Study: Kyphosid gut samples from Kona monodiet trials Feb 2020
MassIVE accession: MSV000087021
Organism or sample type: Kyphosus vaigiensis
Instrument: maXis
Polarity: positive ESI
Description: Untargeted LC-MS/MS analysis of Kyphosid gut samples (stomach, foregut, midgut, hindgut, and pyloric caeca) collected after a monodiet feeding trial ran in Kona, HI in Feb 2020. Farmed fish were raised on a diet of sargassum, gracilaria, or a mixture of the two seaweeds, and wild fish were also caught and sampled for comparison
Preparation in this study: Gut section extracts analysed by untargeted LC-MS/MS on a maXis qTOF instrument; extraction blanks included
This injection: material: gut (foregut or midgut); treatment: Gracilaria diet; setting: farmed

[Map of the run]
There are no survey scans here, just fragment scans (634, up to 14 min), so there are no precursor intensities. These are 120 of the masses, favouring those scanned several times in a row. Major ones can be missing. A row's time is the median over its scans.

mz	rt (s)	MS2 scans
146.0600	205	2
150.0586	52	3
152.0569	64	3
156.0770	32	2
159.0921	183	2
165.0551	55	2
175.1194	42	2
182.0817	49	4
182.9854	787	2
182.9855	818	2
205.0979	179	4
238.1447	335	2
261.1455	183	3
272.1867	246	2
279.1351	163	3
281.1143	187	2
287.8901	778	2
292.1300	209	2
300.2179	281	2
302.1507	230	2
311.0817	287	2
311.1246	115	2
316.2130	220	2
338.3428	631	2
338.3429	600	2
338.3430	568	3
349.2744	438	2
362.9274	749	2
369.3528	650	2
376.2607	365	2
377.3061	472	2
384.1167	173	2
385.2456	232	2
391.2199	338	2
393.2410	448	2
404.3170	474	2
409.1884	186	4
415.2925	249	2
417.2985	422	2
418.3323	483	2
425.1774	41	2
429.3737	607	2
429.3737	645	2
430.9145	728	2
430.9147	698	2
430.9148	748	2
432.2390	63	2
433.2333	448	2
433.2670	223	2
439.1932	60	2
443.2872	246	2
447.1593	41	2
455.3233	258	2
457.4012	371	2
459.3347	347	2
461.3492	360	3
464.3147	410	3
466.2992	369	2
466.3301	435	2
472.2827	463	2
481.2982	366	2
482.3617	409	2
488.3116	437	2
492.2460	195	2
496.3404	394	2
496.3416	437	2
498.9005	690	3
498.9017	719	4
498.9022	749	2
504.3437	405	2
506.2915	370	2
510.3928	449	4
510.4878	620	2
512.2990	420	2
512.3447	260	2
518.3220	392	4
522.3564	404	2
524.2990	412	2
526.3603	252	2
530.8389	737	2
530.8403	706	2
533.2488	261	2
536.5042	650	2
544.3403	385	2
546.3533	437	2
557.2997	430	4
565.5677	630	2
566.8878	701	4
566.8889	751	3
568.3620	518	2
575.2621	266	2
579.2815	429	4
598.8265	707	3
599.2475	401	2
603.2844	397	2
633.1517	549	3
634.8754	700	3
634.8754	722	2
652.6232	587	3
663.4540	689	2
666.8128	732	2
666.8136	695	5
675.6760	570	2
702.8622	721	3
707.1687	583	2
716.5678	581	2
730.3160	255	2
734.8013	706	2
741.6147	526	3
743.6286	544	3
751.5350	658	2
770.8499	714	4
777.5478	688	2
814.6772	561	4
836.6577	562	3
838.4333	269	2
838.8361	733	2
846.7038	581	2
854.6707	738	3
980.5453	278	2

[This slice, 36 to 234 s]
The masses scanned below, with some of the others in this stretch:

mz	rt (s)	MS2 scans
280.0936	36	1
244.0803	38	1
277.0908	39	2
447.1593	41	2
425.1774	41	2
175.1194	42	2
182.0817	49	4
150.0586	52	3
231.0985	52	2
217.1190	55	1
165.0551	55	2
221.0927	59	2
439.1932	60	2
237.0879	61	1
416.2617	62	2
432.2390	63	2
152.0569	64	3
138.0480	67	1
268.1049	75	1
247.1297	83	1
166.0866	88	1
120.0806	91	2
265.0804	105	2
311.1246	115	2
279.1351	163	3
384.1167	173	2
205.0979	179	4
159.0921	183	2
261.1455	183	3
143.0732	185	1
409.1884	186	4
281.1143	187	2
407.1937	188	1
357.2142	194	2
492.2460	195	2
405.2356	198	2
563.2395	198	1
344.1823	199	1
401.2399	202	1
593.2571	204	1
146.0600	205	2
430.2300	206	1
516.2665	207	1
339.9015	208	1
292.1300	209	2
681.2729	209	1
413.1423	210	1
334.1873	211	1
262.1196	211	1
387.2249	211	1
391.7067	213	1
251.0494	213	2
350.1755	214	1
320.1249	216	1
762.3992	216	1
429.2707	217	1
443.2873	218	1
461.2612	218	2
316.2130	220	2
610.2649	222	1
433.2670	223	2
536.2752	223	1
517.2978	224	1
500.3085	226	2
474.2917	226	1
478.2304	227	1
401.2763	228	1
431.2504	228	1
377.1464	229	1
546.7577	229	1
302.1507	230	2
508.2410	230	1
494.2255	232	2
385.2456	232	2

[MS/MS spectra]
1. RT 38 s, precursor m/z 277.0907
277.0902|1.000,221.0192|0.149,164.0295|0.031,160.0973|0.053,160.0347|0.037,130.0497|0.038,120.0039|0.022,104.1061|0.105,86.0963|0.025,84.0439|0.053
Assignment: Small ions: 130.0497 C5H8NO3+, 86.0963 C5H12N+, 84.0439 C4H6NO+. Possible markers: 86.0963 (leucine or isoleucine immonium), 84.0439 (glutamate or glutamine fragment). No formula scored well. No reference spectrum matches.

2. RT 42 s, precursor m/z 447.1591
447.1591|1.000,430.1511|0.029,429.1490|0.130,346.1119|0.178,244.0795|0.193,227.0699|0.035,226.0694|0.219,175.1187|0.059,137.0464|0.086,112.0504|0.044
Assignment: [M+Na]+ of C16H28N2O11; best candidate, uncertain: NAGOS-2, CC(=O)NC1C(O)OC(CO)C(OC2OC(CO)C(O)C(O)C2NC(C)=O)C1O. (p = 0.60).
Ranked candidates for C16H28N2O11 [M+Na]+: NAGOS-2, CC(=O)NC1C(O)OC(CO)C(OC2OC(CO)C(O)C(O)C2NC(C)=O)C1O (60%); CC(=O)NC1C(O)OC(COC2OC(CO)C(O)C(O)C2NC(C)=O)C(O)C1O (8%); CC(=O)NC1C(O)OC(CO)C(OC2C(CO)OC(O)C(NC(C)=O)C2O)C1O (5%); GlcpNAc-(1->3)-GalpNAc, CC(=O)NC1C(OC2C(O)C(CO)OC(O)C2NC(C)=O)OC(CO)C(O)C1O (4%); something else (23%)
Peak assignments: 137.0464 C7H7NO2+•; 226.0694 C8H13NNaO5+; 244.0795 C8H15NNaO6+; 429.1490 C16H26N2NaO10+ loss of H2O; 447.1591 C16H28N2NaO11+ (precursor)

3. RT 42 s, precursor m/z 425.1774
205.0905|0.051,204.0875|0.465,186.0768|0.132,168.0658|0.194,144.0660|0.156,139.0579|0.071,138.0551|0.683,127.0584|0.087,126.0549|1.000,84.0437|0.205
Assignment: Elutes with scan 2, and together they fit one molecule, C16H28N2O11, as [M+Na]+ there and [M+H]+ here. Tentatively NAGOS-2, CC(=O)NC1C(O)OC(CO)C(OC2OC(CO)C(O)C(O)C2NC(C)=O)C1O or a related isomer (C16H28N2O11, [M+H]+). (p = 0.53).
Ranked candidates for C16H28N2O11 [M+H]+: NAGOS-2, CC(=O)NC1C(O)OC(CO)C(OC2OC(CO)C(O)C(O)C2NC(C)=O)C1O (35%); GlcpNAc-(1->3)-GalpNAc, CC(=O)NC1C(OC2C(O)C(CO)OC(O)C2NC(C)=O)OC(CO)C(O)C1O (20%); CC(=O)NC1C(O)OC(COC2OC(CO)C(O)C(O)C2NC(C)=O)C(O)C1O (5%); alpha-GalpNAc-(1->3)-GalfNAc, CC(=O)NC1C(OC2C(NC(C)=O)C(O)OC2C(O)CO)OC(CO)C(O)C1O (4%); something else (36%)
Peak assignments: 84.0437 C4H6NO+; 126.0549 C6H8NO2+; 138.0551 C7H8NO2+; 144.0660 C6H10NO3+; 168.0658 C8H10NO3+; 186.0768 C8H12NO4+; 204.0875 C8H14NO5+

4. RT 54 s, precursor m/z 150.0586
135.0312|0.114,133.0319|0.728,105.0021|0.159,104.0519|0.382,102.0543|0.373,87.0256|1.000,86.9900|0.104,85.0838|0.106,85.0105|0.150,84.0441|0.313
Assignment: [M+H]+ of C5H11NO2S; best candidate, uncertain: Methionine, CSCCC(N)C(=O)O. (p = 0.62).
Ranked candidates for C5H11NO2S [M+H]+: Methionine, CSCCC(N)C(=O)O (62%); something else (38%)
Peak assignments: 84.0441 C4H6NO+; 85.0105 C4H5S+; 86.9900 C3H3OS+; 87.0256 C4H7S+ loss of CH5NO2; 102.0543 C4H8NO2+ loss of CH4S; 104.0519 C4H10NS+ loss of CH2O2; 133.0319 C5H9O2S+ loss of NH3

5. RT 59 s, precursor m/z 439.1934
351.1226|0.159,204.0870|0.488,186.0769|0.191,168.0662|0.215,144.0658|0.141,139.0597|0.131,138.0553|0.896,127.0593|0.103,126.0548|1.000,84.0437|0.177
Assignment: Tentatively alpha-GalNpAc-(1->3)-GalpNAc-OMe, COC1OC(CO)C(O)C(OC2OC(CO)C(O)C(O)C2NC(C)=O)C1NC(C)=O or a related isomer (C17H30N2O11, [M+H]+). This scan alone may not settle the call. (p = 0.51).
Ranked candidates for C17H30N2O11 [M+H]+: alpha-GalNpAc-(1->3)-GalpNAc-OMe, COC1OC(CO)C(O)C(OC2OC(CO)C(O)C(O)C2NC(C)=O)C1NC(C)=O (5%); COC1OC(CO)C(OC2OC(CO)C(O)C(O)C2NC(C)=O)C(O)C1NC(C)=O (5%); something else (90%)
Peak assignments: 84.0437 C4H6NO+; 126.0548 C6H8NO2+; 138.0553 C7H8NO2+; 144.0658 C6H10NO3+; 168.0662 C8H10NO3+; 186.0769 C8H12NO4+; 204.0870 C8H14NO5+

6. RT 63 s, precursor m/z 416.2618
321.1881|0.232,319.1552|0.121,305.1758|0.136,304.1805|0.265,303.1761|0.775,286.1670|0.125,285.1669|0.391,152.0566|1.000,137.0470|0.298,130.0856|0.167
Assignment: No formula scored well. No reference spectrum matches.

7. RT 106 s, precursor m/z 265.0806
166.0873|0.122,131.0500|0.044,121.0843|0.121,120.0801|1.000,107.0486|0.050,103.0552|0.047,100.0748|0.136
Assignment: Small ions: 120.0801 C8H10N+. Possible markers: 120.0801 (phenylalanine immonium). Tentative formulas, best first: C10H12F3N2O3+ 0.11. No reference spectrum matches.

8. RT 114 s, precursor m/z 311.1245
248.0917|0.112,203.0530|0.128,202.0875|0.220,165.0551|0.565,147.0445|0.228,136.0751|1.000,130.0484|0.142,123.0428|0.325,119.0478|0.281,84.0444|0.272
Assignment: [M+H]+ of C14H18N2O6, probably Glutamyltyrosine, NC(CCC(=O)NC(Cc1ccc(O)cc1)C(=O)O)C(=O)O. This scan alone may not settle the call. (p = 0.71).
Ranked candidates for C14H18N2O6 [M+H]+: Glutamyltyrosine, NC(CCC(=O)NC(Cc1ccc(O)cc1)C(=O)O)C(=O)O (71%); something else (29%)
Peak assignments: 84.0444 C4H6NO+; 136.0751 C8H10NO+ tyrosine immonium; 147.0445 C9H7O2+; 165.0551 C9H9O3+ (piece *C(Cc1ccc(O)cc1)C(=O)O); 248.0917 C13H14NO4+ loss of CH5NO2

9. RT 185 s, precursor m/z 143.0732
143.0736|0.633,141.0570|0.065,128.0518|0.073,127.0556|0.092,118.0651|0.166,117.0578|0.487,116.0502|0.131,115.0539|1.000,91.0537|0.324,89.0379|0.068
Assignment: Small ions: 116.0502 C8H6N+, 115.0539 C9H7+, 89.0379 C7H5+. No formula scored well. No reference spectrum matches.

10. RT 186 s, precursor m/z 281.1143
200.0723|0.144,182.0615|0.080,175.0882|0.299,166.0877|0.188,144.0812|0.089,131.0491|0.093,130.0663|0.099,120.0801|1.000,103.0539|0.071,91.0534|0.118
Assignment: Likely formula C13H16N2O5 ([M+H]+, ion C13H17N2O5+). This scan alone may not settle the call. (p = 0.86).
Ranked candidates for C13H16N2O5 [M+H]+: beta-aspartyl-phenylalanine, NC(CC(=O)NC(Cc1ccccc1)C(=O)O)C(=O)O (43%); Asp-Phe, NC(CC(=O)O)C(=O)NC(Cc1ccccc1)C(=O)O (5%); something else (52%)
Peak assignments: 91.0534 C7H7+; 103.0539 C8H7+; 120.0801 C8H10N+; 131.0491 C9H7O+; 144.0812 C10H10N+

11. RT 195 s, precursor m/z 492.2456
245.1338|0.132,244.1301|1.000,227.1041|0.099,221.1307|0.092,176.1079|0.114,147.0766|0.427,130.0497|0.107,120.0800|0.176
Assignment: Ion formula probably C23H34N5O7+. (p = 0.89).
Peak assignments: 120.0800 C8H10N+; 130.0497 C5H8NO3+; 147.0766 C5H11N2O3+; 176.1079 C11H14NO+; 244.1301 C10H18N3O4+

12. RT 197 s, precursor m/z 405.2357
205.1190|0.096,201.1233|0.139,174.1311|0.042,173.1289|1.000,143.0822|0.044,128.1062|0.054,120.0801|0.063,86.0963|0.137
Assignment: Tentatively CC(C)CC(NC(=O)C(NC(=O)C(N)CO)C(C)C)C(=O)NC(CO)C(=O)O or a related isomer (C17H32N4O7, [M+H]+). (p = 0.52).
Peak assignments: 86.0963 C5H12N+; 120.0801 C8H10N+; 128.1062 C7H14NO+; 143.0822 C6H11N2O2+; 173.1289 C8H17N2O2+; 201.1233 C9H17N2O3+; 205.1190 C8H17N2O4+

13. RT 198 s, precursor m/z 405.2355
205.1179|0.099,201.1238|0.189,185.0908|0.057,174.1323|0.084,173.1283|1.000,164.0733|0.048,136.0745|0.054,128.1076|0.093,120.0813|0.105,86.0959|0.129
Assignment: Tentatively CC(C)CC(NC(=O)C(NC(=O)C(N)CO)C(C)C)C(=O)NC(CO)C(=O)O or a related isomer (C17H32N4O7, [M+H]+). (p = 0.52).
Peak assignments: 86.0959 C5H12N+; 120.0813 C8H10N+; 128.1076 C7H14NO+; 173.1283 C8H17N2O2+; 201.1238 C9H17N2O3+; 205.1179 C8H17N2O4+

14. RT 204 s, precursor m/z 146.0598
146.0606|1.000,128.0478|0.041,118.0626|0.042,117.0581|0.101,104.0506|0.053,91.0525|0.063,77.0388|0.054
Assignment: Composition C9H8NO+; not identified further. This scan alone may not settle the call.

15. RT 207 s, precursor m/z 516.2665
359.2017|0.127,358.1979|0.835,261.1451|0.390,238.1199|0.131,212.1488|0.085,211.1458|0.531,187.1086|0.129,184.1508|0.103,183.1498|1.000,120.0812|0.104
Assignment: Small ions: 120.0812 C8H10N+. No formula scored well. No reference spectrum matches.

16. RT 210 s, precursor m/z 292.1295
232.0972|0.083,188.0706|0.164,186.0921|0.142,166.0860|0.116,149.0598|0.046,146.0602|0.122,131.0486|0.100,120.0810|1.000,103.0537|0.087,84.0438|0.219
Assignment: Composition C14H18N3O4+; not identified further. This scan alone may not settle the call. (p = 0.95).
Peak assignments: 84.0438 C4H6NO+; 103.0537 C8H7+; 120.0810 C8H10N+; 131.0486 C9H7O+; 146.0602 C9H8NO+; 149.0598 C9H9O2+; 166.0860 C9H12NO2+; 186.0921 C12H12NO+; 188.0706 C11H10NO2+; 232.0972 C13H14NO3+ loss of CH4N2O

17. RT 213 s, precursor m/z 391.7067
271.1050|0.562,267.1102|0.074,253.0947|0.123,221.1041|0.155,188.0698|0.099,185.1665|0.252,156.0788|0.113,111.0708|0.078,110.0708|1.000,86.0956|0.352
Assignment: Small ions: 110.0708 C5H8N3+, 86.0956 C5H12N+. Possible markers: 110.0708 (histidine immonium), 86.0956 (leucine or isoleucine immonium). No formula scored well. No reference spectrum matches.

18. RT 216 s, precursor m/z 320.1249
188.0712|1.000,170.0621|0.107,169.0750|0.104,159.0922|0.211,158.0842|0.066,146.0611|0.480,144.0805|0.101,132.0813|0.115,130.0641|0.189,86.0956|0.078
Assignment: Tentatively aspartyltryptophan, NC(CC(=O)O)C(=O)NC(Cc1c[nH]c2ccccc12)C(=O)O or a related isomer (C15H17N3O5, [M+H]+). (p = 0.61).
Peak assignments: 86.0956 C5H12N+; 130.0641 C9H8N+; 132.0813 C9H10N+; 144.0805 C10H10N+; 159.0922 C10H11N2+; 169.0750 C11H9N2+; 188.0712 C11H10NO2+

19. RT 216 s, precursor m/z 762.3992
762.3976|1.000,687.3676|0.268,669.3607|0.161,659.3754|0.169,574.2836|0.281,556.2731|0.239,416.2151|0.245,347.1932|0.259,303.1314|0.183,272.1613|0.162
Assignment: Mass differences fit C2H5NO2 to 687.3676. No formula scored well. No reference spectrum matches.

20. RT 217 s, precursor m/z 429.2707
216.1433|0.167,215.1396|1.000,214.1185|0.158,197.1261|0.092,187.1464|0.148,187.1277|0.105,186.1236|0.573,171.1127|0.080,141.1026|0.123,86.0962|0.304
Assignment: Ion formula probably C20H37N4O6+. (p = 0.76).
Peak assignments: 86.0962 C5H12N+; 141.1026 C7H13N2O+; 171.1127 C8H15N2O2+; 186.1236 C8H16N3O2+; 214.1185 C9H16N3O3+; 215.1396 C10H19N2O3+

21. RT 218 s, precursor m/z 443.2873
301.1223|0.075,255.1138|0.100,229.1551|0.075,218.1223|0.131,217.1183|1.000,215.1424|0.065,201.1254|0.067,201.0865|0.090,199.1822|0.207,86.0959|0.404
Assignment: Likely formula C21H38N4O6 ([M+H]+, ion C21H39N4O6+). (p = 0.96).
Ranked candidates for C21H38N4O6 [M+H]+: CCC(C)C(N)C(=O)NC(C(=O)N1CCCC1C(=O)NC(C(=O)O)C(C)O)C(C)CC (in silico) (4%); CCC(C)C(NC(=O)C(N)CC(C)C)C(=O)N1CCCC1C(=O)NC(C(=O)O)C(C)O (in silico) (3%); CC(C)CC(N)C(=O)NC(CC(C)C)C(=O)N1CCCC1C(=O)NC(C(=O)O)C(C)O (in silico) (3%); something else (90%)
Peak assignments: 86.0959 C5H12N+; 201.0865 C8H13N2O4+; 215.1424 C15H19O+; 217.1183 C9H17N2O4+; 229.1551 C11H21N2O3+

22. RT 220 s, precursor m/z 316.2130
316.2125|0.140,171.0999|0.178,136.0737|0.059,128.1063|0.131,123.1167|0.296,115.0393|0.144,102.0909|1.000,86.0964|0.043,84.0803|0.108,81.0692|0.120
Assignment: Likely formula C16H29NO5 ([M+H]+, ion C16H30NO5+). (p = 0.88).
Ranked candidates for C16H29NO5 [M+H]+: COC(=O)CCC(=O)OCCN1C(C)(C)CC(O)CC1(C)C (11%); CC1(C)CC(OC(=O)CCCC(=O)O)CC(C)(C)N1CCO (in silico) (3%); COC(=O)CCC(=O)OC1CC(C)(C)N(CCO)C(C)(C)C1 (in silico) (3%); something else (83%)
Peak assignments: 81.0692 C6H9+; 84.0803 C5H10N+; 86.0964 C5H12N+; 102.0909 C5H12NO+; 115.0393 C5H7O3+; 123.1167 C9H15+; 128.1063 C7H14NO+; 316.2125 C16H30NO5+ (precursor)

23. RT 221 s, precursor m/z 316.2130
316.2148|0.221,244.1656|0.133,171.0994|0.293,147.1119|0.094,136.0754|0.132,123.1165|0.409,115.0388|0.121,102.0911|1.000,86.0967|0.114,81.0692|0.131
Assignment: Ion formula probably C16H30NO5+. (p = 0.60).
Ranked candidates for C16H29NO5 [M+H]+: COC(=O)CCC(=O)OCCN1C(C)(C)CC(O)CC1(C)C (24%); something else (76%)
Peak assignments: 81.0692 C6H9+; 86.0967 C5H12N+; 102.0911 C5H12NO+; 115.0388 C5H7O3+; 123.1165 C9H15+; 136.0754 C8H10NO+; 316.2148 C16H30NO5+ (precursor)

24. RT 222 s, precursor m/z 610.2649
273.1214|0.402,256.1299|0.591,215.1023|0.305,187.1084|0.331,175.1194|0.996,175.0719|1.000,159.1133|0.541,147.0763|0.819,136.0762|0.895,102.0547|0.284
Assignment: Small ions: 147.0763 C5H11N2O3+, 136.0762 C8H10NO+, 102.0547 C4H8NO2+. Possible markers: 136.0762 (tyrosine immonium). No formula scored well. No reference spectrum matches.

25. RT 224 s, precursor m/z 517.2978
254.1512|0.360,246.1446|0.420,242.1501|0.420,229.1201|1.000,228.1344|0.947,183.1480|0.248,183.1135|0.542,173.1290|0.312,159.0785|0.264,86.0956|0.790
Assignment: Likely formula C22H40N6O8 ([M+H]+, ion C22H41N6O8+). This scan alone may not settle the call. (p = 0.81).
Peak assignments: 86.0956 C5H12N+; 159.0785 C9H9N3+•; 173.1290 C8H17N2O2+; 183.1135 C9H15N2O2+; 228.1344 C10H18N3O3+; 229.1201 C11H13N6+; 242.1501 C11H20N3O3+; 246.1446 C10H20N3O4+

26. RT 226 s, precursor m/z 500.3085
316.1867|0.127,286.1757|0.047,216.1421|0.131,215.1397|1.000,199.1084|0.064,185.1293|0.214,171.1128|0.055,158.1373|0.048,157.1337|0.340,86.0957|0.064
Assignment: Likely formula C23H41N5O7 ([M+H]+, ion C23H42N5O7+). (p = 1.00). Likely class: Polypeptides.
Ranked candidates for C23H41N5O7 [M+H]+: CCC(C)C(NC(=O)C(C)N)C(=O)NC(C(=O)N1CCCC1C(=O)NC(C(=O)O)C(C)C)C(C)O (in silico) (5%); CC(C)CC(NC(=O)C(C)N)C(=O)NC(C(=O)N1CCCC1C(=O)NC(C(=O)O)C(C)C)C(C)O (in silico) (5%); CCC(C)C(N)C(=O)NC(C)C(=O)NC(C(=O)N1CCCC1C(=O)NC(C(=O)O)C(C)C)C(C)O (in silico) (4%); something else (86%)
Peak assignments: 86.0957 C5H12N+; 157.1337 C8H17N2O+; 171.1128 C8H15N2O2+; 185.1293 C9H17N2O2+; 199.1084 C9H15N2O3+; 215.1397 C10H19N2O3+; 286.1757 C13H24N3O4+; 316.1867 C14H26N3O5+

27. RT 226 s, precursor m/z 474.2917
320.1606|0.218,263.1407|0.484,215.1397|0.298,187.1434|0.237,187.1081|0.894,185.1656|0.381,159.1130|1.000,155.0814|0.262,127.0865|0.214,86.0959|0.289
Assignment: Ion formula probably C21H40N5O7+. Another ion of the same compound would help confirm this. (p = 0.66).
Peak assignments: 86.0959 C5H12N+; 127.0865 C6H11N2O+; 155.0814 C7H11N2O2+; 159.1130 C7H15N2O2+; 185.1656 C10H21N2O+; 187.1081 C8H15N2O3+; 187.1434 C9H19N2O2+; 215.1397 C10H19N2O3+; 320.1606 C18H24O5+•

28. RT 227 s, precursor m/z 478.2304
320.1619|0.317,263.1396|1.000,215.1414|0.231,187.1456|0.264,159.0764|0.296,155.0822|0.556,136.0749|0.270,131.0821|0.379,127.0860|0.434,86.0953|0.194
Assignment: Small ions: 159.0764 C6H11N2O3+. No formula scored well. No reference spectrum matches.

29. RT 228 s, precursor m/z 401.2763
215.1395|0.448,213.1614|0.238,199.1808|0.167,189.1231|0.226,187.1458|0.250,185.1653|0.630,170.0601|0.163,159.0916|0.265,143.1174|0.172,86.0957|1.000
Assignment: Likely formula C19H36N4O5 ([M+H]+, ion C19H37N4O5+). This scan alone may not settle the call. (p = 0.74).
Peak assignments: 86.0957 C5H12N+; 143.1174 C7H15N2O+; 159.0916 C10H11N2+; 170.0601 C11H8NO+; 185.1653 C10H21N2O+; 189.1231 C8H17N2O3+; 199.1808 C11H23N2O+; 215.1395 C10H19N2O3+

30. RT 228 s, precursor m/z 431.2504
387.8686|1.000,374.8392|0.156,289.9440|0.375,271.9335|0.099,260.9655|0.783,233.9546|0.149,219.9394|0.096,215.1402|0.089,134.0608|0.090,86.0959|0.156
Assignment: Small ions: 86.0959 C5H12N+. Possible markers: 86.0959 (leucine or isoleucine immonium). No formula scored well. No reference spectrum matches.

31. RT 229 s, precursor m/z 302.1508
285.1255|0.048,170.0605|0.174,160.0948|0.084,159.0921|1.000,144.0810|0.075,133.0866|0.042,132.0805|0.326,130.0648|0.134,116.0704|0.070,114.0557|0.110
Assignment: [M+H]+ of C16H19N3O3; probably trp-pro, NC(Cc1c[nH]c2ccccc12)C(=O)N1CCCC1C(=O)O or a near isomer. (p = 0.85). Likely class: Carboxylic acids and derivatives.
Peak assignments: 114.0557 C5H8NO2+; 116.0704 C5H10NO2+; 130.0648 C9H8N+; 132.0805 C9H10N+; 144.0810 C10H10N+; 159.0921 C10H11N2+; 170.0605 C11H8NO+

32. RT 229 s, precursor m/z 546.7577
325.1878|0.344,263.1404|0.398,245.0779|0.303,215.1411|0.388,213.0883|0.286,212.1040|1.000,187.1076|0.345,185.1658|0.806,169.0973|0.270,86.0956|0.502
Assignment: Small ions: 86.0956 C5H12N+. Possible markers: 86.0956 (leucine or isoleucine immonium). No formula scored well. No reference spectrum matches.

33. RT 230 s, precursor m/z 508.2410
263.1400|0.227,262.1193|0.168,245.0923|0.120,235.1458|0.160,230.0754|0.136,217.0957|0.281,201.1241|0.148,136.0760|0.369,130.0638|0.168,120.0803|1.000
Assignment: Ion formula probably C23H34N5O8+. (p = 0.54).
Peak assignments: 120.0803 C8H10N+; 136.0760 C8H10NO+; 201.1241 C9H17N2O3+; 217.0957 C10H11N5O+•; 245.0923 C13H13N2O3+; 262.1193 C13H16N3O3+; 263.1400 C14H19N2O3+

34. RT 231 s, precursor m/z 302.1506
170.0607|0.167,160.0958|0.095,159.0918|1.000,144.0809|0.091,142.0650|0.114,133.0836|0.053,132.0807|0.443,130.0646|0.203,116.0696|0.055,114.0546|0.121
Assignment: [M+H]+ of C16H19N3O3; probably trp-pro, NC(Cc1c[nH]c2ccccc12)C(=O)N1CCCC1C(=O)O or a near isomer. (p = 0.84).
Peak assignments: 114.0546 C5H8NO2+; 116.0696 C5H10NO2+; 130.0646 C9H8N+; 132.0807 C9H10N+; 142.0650 C10H8N+; 144.0809 C10H10N+; 159.0918 C10H11N2+; 170.0607 C11H8NO+

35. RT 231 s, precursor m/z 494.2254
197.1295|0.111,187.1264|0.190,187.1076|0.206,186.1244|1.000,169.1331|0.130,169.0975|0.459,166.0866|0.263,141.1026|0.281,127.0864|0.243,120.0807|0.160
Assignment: Likely formula C22H31N5O8 ([M+H]+, ion C22H32N5O8+). (p = 0.94).
Ranked candidates for C22H31N5O8 [M+H]+: CC(C)C(NC(=O)C(N)CC(N)=O)C(=O)NC(CC(=O)O)C(=O)NC(Cc1ccccc1)C(=O)O (in silico) (17%); something else (83%)
Peak assignments: 120.0807 C8H10N+; 127.0864 C6H11N2O+; 141.1026 C7H13N2O+; 166.0866 C9H12NO2+; 169.0975 C8H13N2O2+; 169.1331 C9H17N2O+; 186.1244 C8H16N3O2+; 187.1076 C8H15N2O3+

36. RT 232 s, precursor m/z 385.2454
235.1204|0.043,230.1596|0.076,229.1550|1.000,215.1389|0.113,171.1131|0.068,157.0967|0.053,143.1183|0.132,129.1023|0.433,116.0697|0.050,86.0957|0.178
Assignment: Likely formula C18H32N4O5 ([M+H]+, ion C18H33N4O5+). (p = 0.95).
Ranked candidates for C18H32N4O5 [M+H]+: CCC(C)C(NC(=O)C1CCCN1C(=O)C(NC(=O)CN)C(C)C)C(=O)O (in silico) (12%); CC(C)CC(NC(=O)C1CCCN1C(=O)C(NC(=O)CN)C(C)C)C(=O)O (in silico) (5%); something else (83%)
Peak assignments: 86.0957 C5H12N+; 116.0697 C5H10NO2+; 129.1023 C6H13N2O+; 143.1183 C7H15N2O+; 157.0967 C7H13N2O2+; 171.1131 C8H15N2O2+; 215.1389 C10H19N2O3+; 229.1550 C11H21N2O3+

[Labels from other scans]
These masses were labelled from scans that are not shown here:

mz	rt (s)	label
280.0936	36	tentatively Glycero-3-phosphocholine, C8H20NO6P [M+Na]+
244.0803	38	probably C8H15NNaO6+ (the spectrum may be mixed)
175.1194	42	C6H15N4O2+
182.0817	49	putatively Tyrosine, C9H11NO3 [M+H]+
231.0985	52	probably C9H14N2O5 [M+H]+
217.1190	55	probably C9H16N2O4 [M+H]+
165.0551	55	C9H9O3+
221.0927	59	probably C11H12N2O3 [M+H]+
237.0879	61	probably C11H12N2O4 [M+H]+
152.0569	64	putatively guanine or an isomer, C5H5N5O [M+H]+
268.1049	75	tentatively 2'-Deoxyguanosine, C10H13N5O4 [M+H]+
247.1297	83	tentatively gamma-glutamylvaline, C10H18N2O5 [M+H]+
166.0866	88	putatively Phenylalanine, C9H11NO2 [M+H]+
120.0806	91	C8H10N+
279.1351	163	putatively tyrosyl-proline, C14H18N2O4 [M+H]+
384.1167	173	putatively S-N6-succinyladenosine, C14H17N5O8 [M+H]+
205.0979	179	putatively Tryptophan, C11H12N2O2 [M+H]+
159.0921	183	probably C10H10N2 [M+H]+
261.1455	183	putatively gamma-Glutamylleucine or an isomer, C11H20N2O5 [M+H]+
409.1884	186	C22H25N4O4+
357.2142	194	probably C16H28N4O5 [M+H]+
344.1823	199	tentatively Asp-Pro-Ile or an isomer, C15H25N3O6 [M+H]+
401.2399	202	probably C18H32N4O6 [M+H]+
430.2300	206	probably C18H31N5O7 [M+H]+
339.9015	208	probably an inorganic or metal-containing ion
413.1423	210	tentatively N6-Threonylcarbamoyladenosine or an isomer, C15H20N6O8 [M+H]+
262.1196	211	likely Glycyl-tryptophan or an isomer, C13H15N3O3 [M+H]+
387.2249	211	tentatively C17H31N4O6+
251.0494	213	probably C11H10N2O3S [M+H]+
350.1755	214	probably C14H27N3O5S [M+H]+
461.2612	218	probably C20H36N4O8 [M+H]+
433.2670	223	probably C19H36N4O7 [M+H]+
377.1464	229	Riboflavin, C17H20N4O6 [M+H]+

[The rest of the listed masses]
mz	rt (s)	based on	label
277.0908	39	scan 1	unassigned
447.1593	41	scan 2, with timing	probably [M+Na]+ of the molecule that gives 425.1774 (tentatively NAGOS-2 or an isomer)
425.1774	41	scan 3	tentatively NAGOS-2 or an isomer, C16H28N2O11 [M+H]+
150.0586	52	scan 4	tentatively Methionine, C5H11NO2S [M+H]+
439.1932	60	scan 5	tentatively alpha-GalNpAc-(1->3)-GalpNAc-OMe or an isomer, C17H30N2O11 [M+H]+
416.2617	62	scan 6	unassigned
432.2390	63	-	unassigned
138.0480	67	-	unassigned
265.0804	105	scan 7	unassigned
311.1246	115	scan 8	likely Glutamyltyrosine, C14H18N2O6 [M+H]+
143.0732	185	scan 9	unassigned
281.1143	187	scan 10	probably C13H16N2O5 [M+H]+
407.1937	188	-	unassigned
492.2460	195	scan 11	tentatively C23H34N5O7+
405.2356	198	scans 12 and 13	tentatively CC(C)CC(NC(=O)C(NC(=O)C(N)CO)C(C)C)C(=O)NC(CO)C(=O)O or an isomer, C17H32N4O7 [M+H]+
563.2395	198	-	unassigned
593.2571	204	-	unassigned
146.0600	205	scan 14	probably C9H8NO+
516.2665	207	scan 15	unassigned
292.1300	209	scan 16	probably C14H18N3O4+
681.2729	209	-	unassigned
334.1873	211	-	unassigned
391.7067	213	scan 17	unassigned
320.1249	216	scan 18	tentatively aspartyltryptophan or an isomer, C15H17N3O5 [M+H]+
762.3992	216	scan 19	unassigned
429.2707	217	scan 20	tentatively C20H37N4O6+
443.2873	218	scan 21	probably C21H38N4O6 [M+H]+
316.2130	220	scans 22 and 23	probably C16H29NO5 [M+H]+
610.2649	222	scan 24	unassigned
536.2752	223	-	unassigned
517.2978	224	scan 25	probably C22H40N6O8 [M+H]+
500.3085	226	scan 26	probably C23H41N5O7 [M+H]+
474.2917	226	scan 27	tentatively C21H40N5O7+
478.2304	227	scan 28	unassigned
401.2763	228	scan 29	probably C19H36N4O5 [M+H]+
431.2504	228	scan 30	unassigned
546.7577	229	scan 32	unassigned
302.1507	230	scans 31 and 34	likely trp-pro or an isomer, C16H19N3O3 [M+H]+
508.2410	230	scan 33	tentatively C23H34N5O8+
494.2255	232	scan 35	probably C22H31N5O8 [M+H]+
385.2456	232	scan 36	probably C18H32N4O5 [M+H]+

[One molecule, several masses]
- At 41 s, 2 masses probably come from one molecule, tentatively NAGOS-2 or an isomer (C16H28N2O11): 425.1774 [M+H]+ and 447.1593 [M+Na]+.